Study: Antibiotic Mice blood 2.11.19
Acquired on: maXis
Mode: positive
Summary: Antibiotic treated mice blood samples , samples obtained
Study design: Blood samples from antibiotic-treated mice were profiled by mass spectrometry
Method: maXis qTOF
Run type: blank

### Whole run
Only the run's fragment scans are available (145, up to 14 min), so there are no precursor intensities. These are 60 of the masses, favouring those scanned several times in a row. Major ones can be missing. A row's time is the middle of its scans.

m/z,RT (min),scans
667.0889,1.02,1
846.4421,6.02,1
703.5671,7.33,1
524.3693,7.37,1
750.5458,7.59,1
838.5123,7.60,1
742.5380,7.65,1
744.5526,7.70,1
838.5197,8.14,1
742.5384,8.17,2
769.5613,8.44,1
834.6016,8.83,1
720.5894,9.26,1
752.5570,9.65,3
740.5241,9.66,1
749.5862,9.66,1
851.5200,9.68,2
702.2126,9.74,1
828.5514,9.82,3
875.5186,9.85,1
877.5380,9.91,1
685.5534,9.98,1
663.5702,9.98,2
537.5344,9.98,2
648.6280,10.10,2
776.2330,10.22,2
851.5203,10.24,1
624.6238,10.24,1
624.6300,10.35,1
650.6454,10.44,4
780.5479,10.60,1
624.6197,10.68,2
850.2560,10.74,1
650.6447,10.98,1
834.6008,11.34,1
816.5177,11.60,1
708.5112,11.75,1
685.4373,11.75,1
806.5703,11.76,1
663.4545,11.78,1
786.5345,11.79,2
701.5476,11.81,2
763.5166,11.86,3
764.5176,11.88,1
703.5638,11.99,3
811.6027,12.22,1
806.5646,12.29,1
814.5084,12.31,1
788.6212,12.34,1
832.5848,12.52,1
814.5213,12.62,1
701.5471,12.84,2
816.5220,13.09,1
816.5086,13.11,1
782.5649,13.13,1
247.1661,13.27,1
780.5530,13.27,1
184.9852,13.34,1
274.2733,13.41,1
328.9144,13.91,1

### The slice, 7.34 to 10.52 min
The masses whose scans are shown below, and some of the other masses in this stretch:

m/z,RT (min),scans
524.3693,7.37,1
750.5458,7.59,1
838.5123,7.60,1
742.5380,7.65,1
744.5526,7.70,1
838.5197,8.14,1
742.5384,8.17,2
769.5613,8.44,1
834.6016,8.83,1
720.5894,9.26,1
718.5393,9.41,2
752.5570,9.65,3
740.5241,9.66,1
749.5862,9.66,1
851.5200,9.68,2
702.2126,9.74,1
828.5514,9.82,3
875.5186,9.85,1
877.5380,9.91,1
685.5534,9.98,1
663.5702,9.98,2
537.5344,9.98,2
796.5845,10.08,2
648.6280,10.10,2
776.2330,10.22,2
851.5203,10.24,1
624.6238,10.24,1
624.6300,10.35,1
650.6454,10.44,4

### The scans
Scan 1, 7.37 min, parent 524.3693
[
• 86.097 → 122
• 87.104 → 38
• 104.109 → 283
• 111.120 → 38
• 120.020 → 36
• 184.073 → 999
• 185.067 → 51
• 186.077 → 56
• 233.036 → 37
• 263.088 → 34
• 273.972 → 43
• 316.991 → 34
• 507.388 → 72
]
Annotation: Tentative composition C26H55NO7P+. Another ion of the same compound would help confirm this. Confidence 0.87.
Peak assignments:
- m/z 86.097 C5H12N+

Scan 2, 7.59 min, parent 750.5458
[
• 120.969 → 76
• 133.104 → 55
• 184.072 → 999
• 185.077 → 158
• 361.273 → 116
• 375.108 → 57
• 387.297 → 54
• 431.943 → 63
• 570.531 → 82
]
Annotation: The ion is C43H77NO7P+. Confidence 0.96. Class: Glycerophospholipids.
Peak assignments:
- m/z 120.969 C2H2O4P+
- m/z 361.273 C23H37O3+

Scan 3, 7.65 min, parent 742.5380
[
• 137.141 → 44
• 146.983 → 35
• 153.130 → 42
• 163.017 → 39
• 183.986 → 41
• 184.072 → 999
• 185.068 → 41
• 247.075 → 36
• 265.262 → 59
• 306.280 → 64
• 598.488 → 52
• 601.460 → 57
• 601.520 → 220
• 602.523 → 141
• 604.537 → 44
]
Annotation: The ion is C41H77NO8P+. Confidence 0.99.
Peak assignments:
- m/z 306.280 C20H36NO+
- m/z 601.460 C34H66O6P+
- m/z 601.520 C39H69O4+
- m/z 602.523 C35H73NO4P+

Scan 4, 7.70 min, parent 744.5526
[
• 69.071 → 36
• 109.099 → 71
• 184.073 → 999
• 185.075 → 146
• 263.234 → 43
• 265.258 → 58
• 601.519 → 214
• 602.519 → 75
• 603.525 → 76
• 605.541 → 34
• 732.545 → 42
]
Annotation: The ion is C41H79NO8P+. Confidence 0.99.
Peak assignments:
- m/z 263.234 C18H31O+
- m/z 601.519 C39H69O4+

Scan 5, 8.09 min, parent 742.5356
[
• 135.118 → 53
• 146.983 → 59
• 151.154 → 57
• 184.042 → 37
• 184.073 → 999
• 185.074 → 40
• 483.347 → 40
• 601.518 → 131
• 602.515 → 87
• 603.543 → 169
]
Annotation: The ion is C41H77NO8P+. Confidence 0.99.
Peak assignments:
- m/z 135.118 C10H15+
- m/z 146.983 C4H4O4P+
- m/z 601.518 C39H69O4+
- m/z 602.515 C38H68NO4+

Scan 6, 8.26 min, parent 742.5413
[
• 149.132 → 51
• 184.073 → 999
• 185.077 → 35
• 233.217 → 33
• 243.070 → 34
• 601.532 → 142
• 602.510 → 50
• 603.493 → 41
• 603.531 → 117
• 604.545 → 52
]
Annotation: The ion is C41H77NO8P+. Confidence 0.99.
Peak assignments:
- m/z 149.132 C11H17+
- m/z 601.532 C36H74O4P+
- m/z 602.510 C38H68NO4+
- m/z 603.531 C39H71O4+

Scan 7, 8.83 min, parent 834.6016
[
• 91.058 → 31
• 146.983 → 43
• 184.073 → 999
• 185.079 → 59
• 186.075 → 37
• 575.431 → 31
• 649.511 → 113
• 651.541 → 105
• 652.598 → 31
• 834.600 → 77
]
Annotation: C48H85NO8P+; most likely C48H84NO8P as [M+H]+. No structure assigned. Confidence 0.99. Class: Glycerophospholipids.
Peak assignments:
- m/z 146.983 C4H4O4P+
- m/z 649.511 C36H74O7P+
- m/z 834.600 C48H85NO8P+ precursor

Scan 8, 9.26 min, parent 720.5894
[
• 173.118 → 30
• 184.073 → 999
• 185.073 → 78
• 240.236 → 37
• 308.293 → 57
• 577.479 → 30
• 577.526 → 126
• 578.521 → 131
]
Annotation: [M+H]+ of PC O-32:0, C40H82NO7P (rule-based lipid annotation).
Peak assignments:
- m/z 308.293 C20H38NO+
- m/z 577.526 C34H74O4P+
- m/z 578.521 C33H73NO4P+

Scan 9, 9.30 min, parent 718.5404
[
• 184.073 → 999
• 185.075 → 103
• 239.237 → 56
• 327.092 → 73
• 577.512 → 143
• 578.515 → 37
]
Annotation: Lipid: PC 31:1 (C39H76NO8P, [M+H]+).
Peak assignments:
- m/z 239.237 C16H31O+

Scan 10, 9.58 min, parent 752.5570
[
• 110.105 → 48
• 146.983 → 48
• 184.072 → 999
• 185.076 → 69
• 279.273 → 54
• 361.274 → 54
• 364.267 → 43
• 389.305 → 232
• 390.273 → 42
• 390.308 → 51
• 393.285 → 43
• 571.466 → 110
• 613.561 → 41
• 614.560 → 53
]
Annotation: A weak lead: PE O-38:5, C43H78NO7P, [M+H]+. Confidence 0.65.
Peak assignments:
- m/z 146.983 C4H4O4P+
- m/z 361.274 C23H37O3+
- m/z 389.305 C25H41O3+
- m/z 390.273 C20H41NO4P+

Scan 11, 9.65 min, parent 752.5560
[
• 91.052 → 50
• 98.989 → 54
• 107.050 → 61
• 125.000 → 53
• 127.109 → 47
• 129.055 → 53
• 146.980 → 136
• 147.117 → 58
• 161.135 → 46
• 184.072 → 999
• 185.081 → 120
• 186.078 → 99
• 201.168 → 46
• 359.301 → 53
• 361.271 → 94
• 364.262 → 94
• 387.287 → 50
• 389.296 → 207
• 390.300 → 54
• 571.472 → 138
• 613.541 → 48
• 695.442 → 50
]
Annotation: C43H79NO7P+; most likely C43H78NO7P as [M+H]+. No structure assigned. Confidence 0.77.
Peak assignments:
- m/z 107.050 C7H7O+
- m/z 125.000 C2H6O4P+
- m/z 129.055 C6H9O3+
- m/z 147.117 C11H15+
- m/z 185.081 C9H13O4+
- m/z 361.271 C23H37O3+
- m/z 387.287 C25H39O3+
- m/z 571.472 C37H63O4+

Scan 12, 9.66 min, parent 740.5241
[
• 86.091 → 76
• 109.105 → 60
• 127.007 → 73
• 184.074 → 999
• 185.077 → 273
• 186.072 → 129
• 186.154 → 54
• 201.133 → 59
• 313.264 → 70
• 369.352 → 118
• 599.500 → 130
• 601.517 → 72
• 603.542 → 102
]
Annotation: The ion is C41H75NO8P+. Confidence 0.97.
Peak assignments:
- m/z 369.352 C27H45+
- m/z 599.500 C39H67O4+
- m/z 601.517 C39H69O4+

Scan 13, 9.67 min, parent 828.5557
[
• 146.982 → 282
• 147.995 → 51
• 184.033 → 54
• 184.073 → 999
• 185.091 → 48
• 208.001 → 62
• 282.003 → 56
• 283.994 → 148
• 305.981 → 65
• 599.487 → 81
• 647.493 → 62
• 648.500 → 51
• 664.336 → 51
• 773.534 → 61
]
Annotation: Probably PC 40:9, C48H78NO8P, as [M+H]+. Confidence 0.76.
Peak assignments:
- m/z 283.994 C10H7NO7P+
- m/z 648.500 C42H66NO4+

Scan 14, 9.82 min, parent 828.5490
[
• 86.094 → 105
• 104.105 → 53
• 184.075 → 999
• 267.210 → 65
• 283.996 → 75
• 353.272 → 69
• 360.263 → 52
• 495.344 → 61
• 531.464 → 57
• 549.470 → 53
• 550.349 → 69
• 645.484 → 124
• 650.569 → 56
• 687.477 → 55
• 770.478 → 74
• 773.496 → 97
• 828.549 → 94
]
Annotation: Fragments are those of a phosphatidylcholine. Mass fits PC 40:9, C48H78NO8P, as [M+H]+.
Peak assignments:
- m/z 283.996 C10H7NO7P+
- m/z 360.263 C19H39NO3P+
- m/z 770.478 C44H69NO8P+
- m/z 828.549 C48H79NO8P+ precursor

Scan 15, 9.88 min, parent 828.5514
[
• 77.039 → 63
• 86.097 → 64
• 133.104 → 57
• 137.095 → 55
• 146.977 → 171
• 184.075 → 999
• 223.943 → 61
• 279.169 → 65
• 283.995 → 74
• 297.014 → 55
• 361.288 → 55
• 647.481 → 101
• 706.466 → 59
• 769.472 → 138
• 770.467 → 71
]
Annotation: Probably PC 40:8;O, C48H80NO9P, as [M+H-H2O]+. Confidence 0.74.
Peak assignments:
- m/z 77.039 C6H5+
- m/z 86.097 C5H12N+
- m/z 137.095 C9H13O+
- m/z 279.169 C13H28O4P+
- m/z 283.995 C10H7NO7P+
- m/z 297.014 C12H10O7P+
- m/z 769.472 C45H70O8P+
- m/z 770.467 C44H69NO8P+

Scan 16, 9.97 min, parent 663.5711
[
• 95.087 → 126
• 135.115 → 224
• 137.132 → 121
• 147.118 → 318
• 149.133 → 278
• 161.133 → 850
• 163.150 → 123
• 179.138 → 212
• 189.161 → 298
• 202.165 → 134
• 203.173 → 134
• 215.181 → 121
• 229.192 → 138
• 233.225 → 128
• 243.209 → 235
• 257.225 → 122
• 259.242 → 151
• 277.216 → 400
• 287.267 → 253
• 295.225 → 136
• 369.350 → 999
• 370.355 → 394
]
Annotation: C45H75O3+; most likely C45H74O3 as [M+H]+. No structure assigned. Confidence 0.74.
Peak assignments:
- m/z 137.132 C10H17+
- m/z 149.133 C11H17+
- m/z 161.133 C12H17+
- m/z 233.225 C17H29+
- m/z 243.209 C18H27+
- m/z 257.225 C19H29+
- m/z 259.242 C19H31+
- m/z 277.216 C18H29O2+
- m/z 295.225 C18H31O3+
- m/z 369.350 C27H45+

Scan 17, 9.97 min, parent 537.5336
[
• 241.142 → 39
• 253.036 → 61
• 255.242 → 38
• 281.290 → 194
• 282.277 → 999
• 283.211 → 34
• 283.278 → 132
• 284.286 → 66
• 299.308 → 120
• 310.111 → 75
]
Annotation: [M+H]+ of C34H68N2O2; a weak lead is N-[2-(hexadecanoylamino)ethyl]hexadecanamide, CCCCCCCCCCCCCCCC(=O)NCCNC(=O)CCCCCCCCCCCCCCC or something close to it. A better scan would help confirm this. Confidence 0.62.
Peak assignments:
- m/z 282.277 C18H36NO+

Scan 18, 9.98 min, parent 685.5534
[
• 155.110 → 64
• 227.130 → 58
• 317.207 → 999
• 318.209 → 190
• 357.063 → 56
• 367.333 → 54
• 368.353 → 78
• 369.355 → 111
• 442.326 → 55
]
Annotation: Comes out with scan 16, and together they fit one molecule, C45H74O3, as [M+H]+ there and [M+Na]+ here. The ion is then C45H74NaO3+.
Peak assignments:
- m/z 317.207 C18H30NaO3+

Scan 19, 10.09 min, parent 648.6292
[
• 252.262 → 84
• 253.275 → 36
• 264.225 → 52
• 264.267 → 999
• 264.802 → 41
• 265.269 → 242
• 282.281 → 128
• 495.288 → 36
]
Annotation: Lipid: Cer 18:1;O2/24:1 (C42H81NO3, [M+H]+).
Peak assignments:
- m/z 264.267 C18H34N+

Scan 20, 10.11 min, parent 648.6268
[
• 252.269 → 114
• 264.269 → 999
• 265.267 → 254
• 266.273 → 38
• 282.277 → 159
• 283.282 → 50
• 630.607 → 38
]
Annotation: Fragments are those of a ceramide. Mass fits Cer 18:1;O2/24:1, C42H81NO3, as [M+H]+.
Peak assignments:
- m/z 252.269 C17H34N+
- m/z 264.269 C18H34N+
- m/z 282.277 C18H36NO+

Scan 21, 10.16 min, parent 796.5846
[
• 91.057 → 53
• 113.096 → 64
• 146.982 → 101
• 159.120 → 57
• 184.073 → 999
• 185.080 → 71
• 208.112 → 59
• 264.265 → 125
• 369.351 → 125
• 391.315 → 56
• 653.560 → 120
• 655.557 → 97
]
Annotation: Lipid PE 40:4 (C45H82NO8P, [M+H]+); chains and positions are not fixed. Confidence 0.98.
Peak assignments:
- m/z 113.096 C7H13O+
- m/z 185.080 C9H13O4+
- m/z 208.112 C15H14N+
- m/z 369.351 C27H45+
- m/z 653.560 C40H78O4P+

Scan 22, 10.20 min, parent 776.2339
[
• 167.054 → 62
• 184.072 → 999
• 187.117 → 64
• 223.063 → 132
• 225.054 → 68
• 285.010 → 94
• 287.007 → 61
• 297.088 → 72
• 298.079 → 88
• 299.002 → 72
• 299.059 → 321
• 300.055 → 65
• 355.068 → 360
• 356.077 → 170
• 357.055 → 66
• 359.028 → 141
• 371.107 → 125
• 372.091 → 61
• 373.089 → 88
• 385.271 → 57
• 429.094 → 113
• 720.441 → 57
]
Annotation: Reads as siloxane background ion. Confidence 0.95.

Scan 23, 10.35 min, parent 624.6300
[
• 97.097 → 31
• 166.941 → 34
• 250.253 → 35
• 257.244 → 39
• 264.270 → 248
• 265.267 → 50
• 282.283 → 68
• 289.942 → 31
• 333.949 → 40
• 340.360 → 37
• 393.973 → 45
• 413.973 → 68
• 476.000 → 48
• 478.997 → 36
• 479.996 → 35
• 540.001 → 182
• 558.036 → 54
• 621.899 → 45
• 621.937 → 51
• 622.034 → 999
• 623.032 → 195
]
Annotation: Tentative composition C40H82NO3+. Some main peaks are unassigned, so the spectrum may be mixed.

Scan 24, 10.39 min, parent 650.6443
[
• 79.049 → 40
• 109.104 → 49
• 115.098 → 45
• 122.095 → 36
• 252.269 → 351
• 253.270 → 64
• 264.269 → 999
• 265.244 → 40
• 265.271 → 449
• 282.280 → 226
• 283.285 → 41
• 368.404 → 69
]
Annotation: The fragments point to ceramide: Cer 18:1;O2/24:0, C42H83NO3, [M+H]+. Double-bond positions are not determined.
Peak assignments:
- m/z 252.269 C17H34N+
- m/z 264.269 C18H34N+
- m/z 282.280 C18H36NO+

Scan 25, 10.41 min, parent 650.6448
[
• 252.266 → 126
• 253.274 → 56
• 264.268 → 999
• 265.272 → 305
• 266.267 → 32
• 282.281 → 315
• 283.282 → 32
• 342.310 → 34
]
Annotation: Level 3: Cer 18:1;O2/24:0 | C42H83NO3 | [M+H]+. Double-bond positions are not determined.
Peak assignments:
- m/z 264.268 C18H34N+
- m/z 282.281 C18H36NO+

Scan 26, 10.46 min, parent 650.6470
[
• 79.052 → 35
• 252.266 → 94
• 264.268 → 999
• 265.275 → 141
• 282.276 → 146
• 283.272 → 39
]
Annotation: Fragments are those of a ceramide. Mass fits Cer 18:1;O2/24:0, C42H83NO3, as [M+H]+.
Peak assignments:
- m/z 252.266 C17H34N+
- m/z 264.268 C18H34N+
- m/z 282.276 C18H36NO+

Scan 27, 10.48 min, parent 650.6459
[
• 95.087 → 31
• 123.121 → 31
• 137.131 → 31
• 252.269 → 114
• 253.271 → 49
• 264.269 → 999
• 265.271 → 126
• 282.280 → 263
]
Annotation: Fragments are those of a ceramide. Mass fits Cer 18:1;O2/24:0, C42H83NO3, as [M+H]+. Double-bond positions are not determined.
Peak assignments:
- m/z 252.269 C17H34N+
- m/z 264.269 C18H34N+
- m/z 282.280 C18H36NO+

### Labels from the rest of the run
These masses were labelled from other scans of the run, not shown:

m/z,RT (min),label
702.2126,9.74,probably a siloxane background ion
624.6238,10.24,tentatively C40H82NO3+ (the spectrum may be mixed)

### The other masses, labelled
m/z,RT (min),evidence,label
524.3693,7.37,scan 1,tentatively C26H55NO7P+
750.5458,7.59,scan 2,C43H77NO7P+
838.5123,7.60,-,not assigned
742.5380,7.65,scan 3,C41H77NO8P+
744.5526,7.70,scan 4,C41H79NO8P+
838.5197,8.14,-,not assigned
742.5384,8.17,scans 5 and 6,C41H77NO8P+
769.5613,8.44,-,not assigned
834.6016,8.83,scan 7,probably C48H84NO8P [M+H]+
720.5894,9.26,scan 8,"PC O-32:0, C40H82NO7P [M+H]+"
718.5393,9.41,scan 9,"PC 31:1, C39H76NO8P [M+H]+"
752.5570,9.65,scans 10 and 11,"tentatively PE O-38:5, C43H78NO7P [M+H]+"
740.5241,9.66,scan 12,C41H75NO8P+
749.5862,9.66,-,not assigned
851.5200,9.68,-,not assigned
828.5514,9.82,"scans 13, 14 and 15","likely PC 40:9, C48H78NO8P [M+H]+"
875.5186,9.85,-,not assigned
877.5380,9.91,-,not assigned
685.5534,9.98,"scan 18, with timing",probably [M+Na]+ of the molecule that gives 663.5702 (C45H74O3)
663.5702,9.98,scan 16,probably C45H74O3 [M+H]+
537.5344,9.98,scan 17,"tentatively N-[2-(hexadecanoylamino)ethyl]hexadecanamide or an isomer, C34H68N2O2 [M+H]+, usually a lab contaminant"
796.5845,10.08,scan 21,"PE 40:4, C45H82NO8P [M+H]+"
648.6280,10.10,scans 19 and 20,"Cer 18:1;O2/24:1, C42H81NO3 [M+H]+"
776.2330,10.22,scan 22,probably a siloxane background ion
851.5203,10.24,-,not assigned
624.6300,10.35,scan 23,tentatively C40H82NO3+ (the spectrum may be mixed)
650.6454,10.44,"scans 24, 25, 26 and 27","Cer 18:1;O2/24:0, C42H83NO3 [M+H]+"

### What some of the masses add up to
- At 9.98 min, 2 masses probably come from one molecule, C45H74O3: 663.5702 [M+H]+ and 685.5534 [M+Na]+.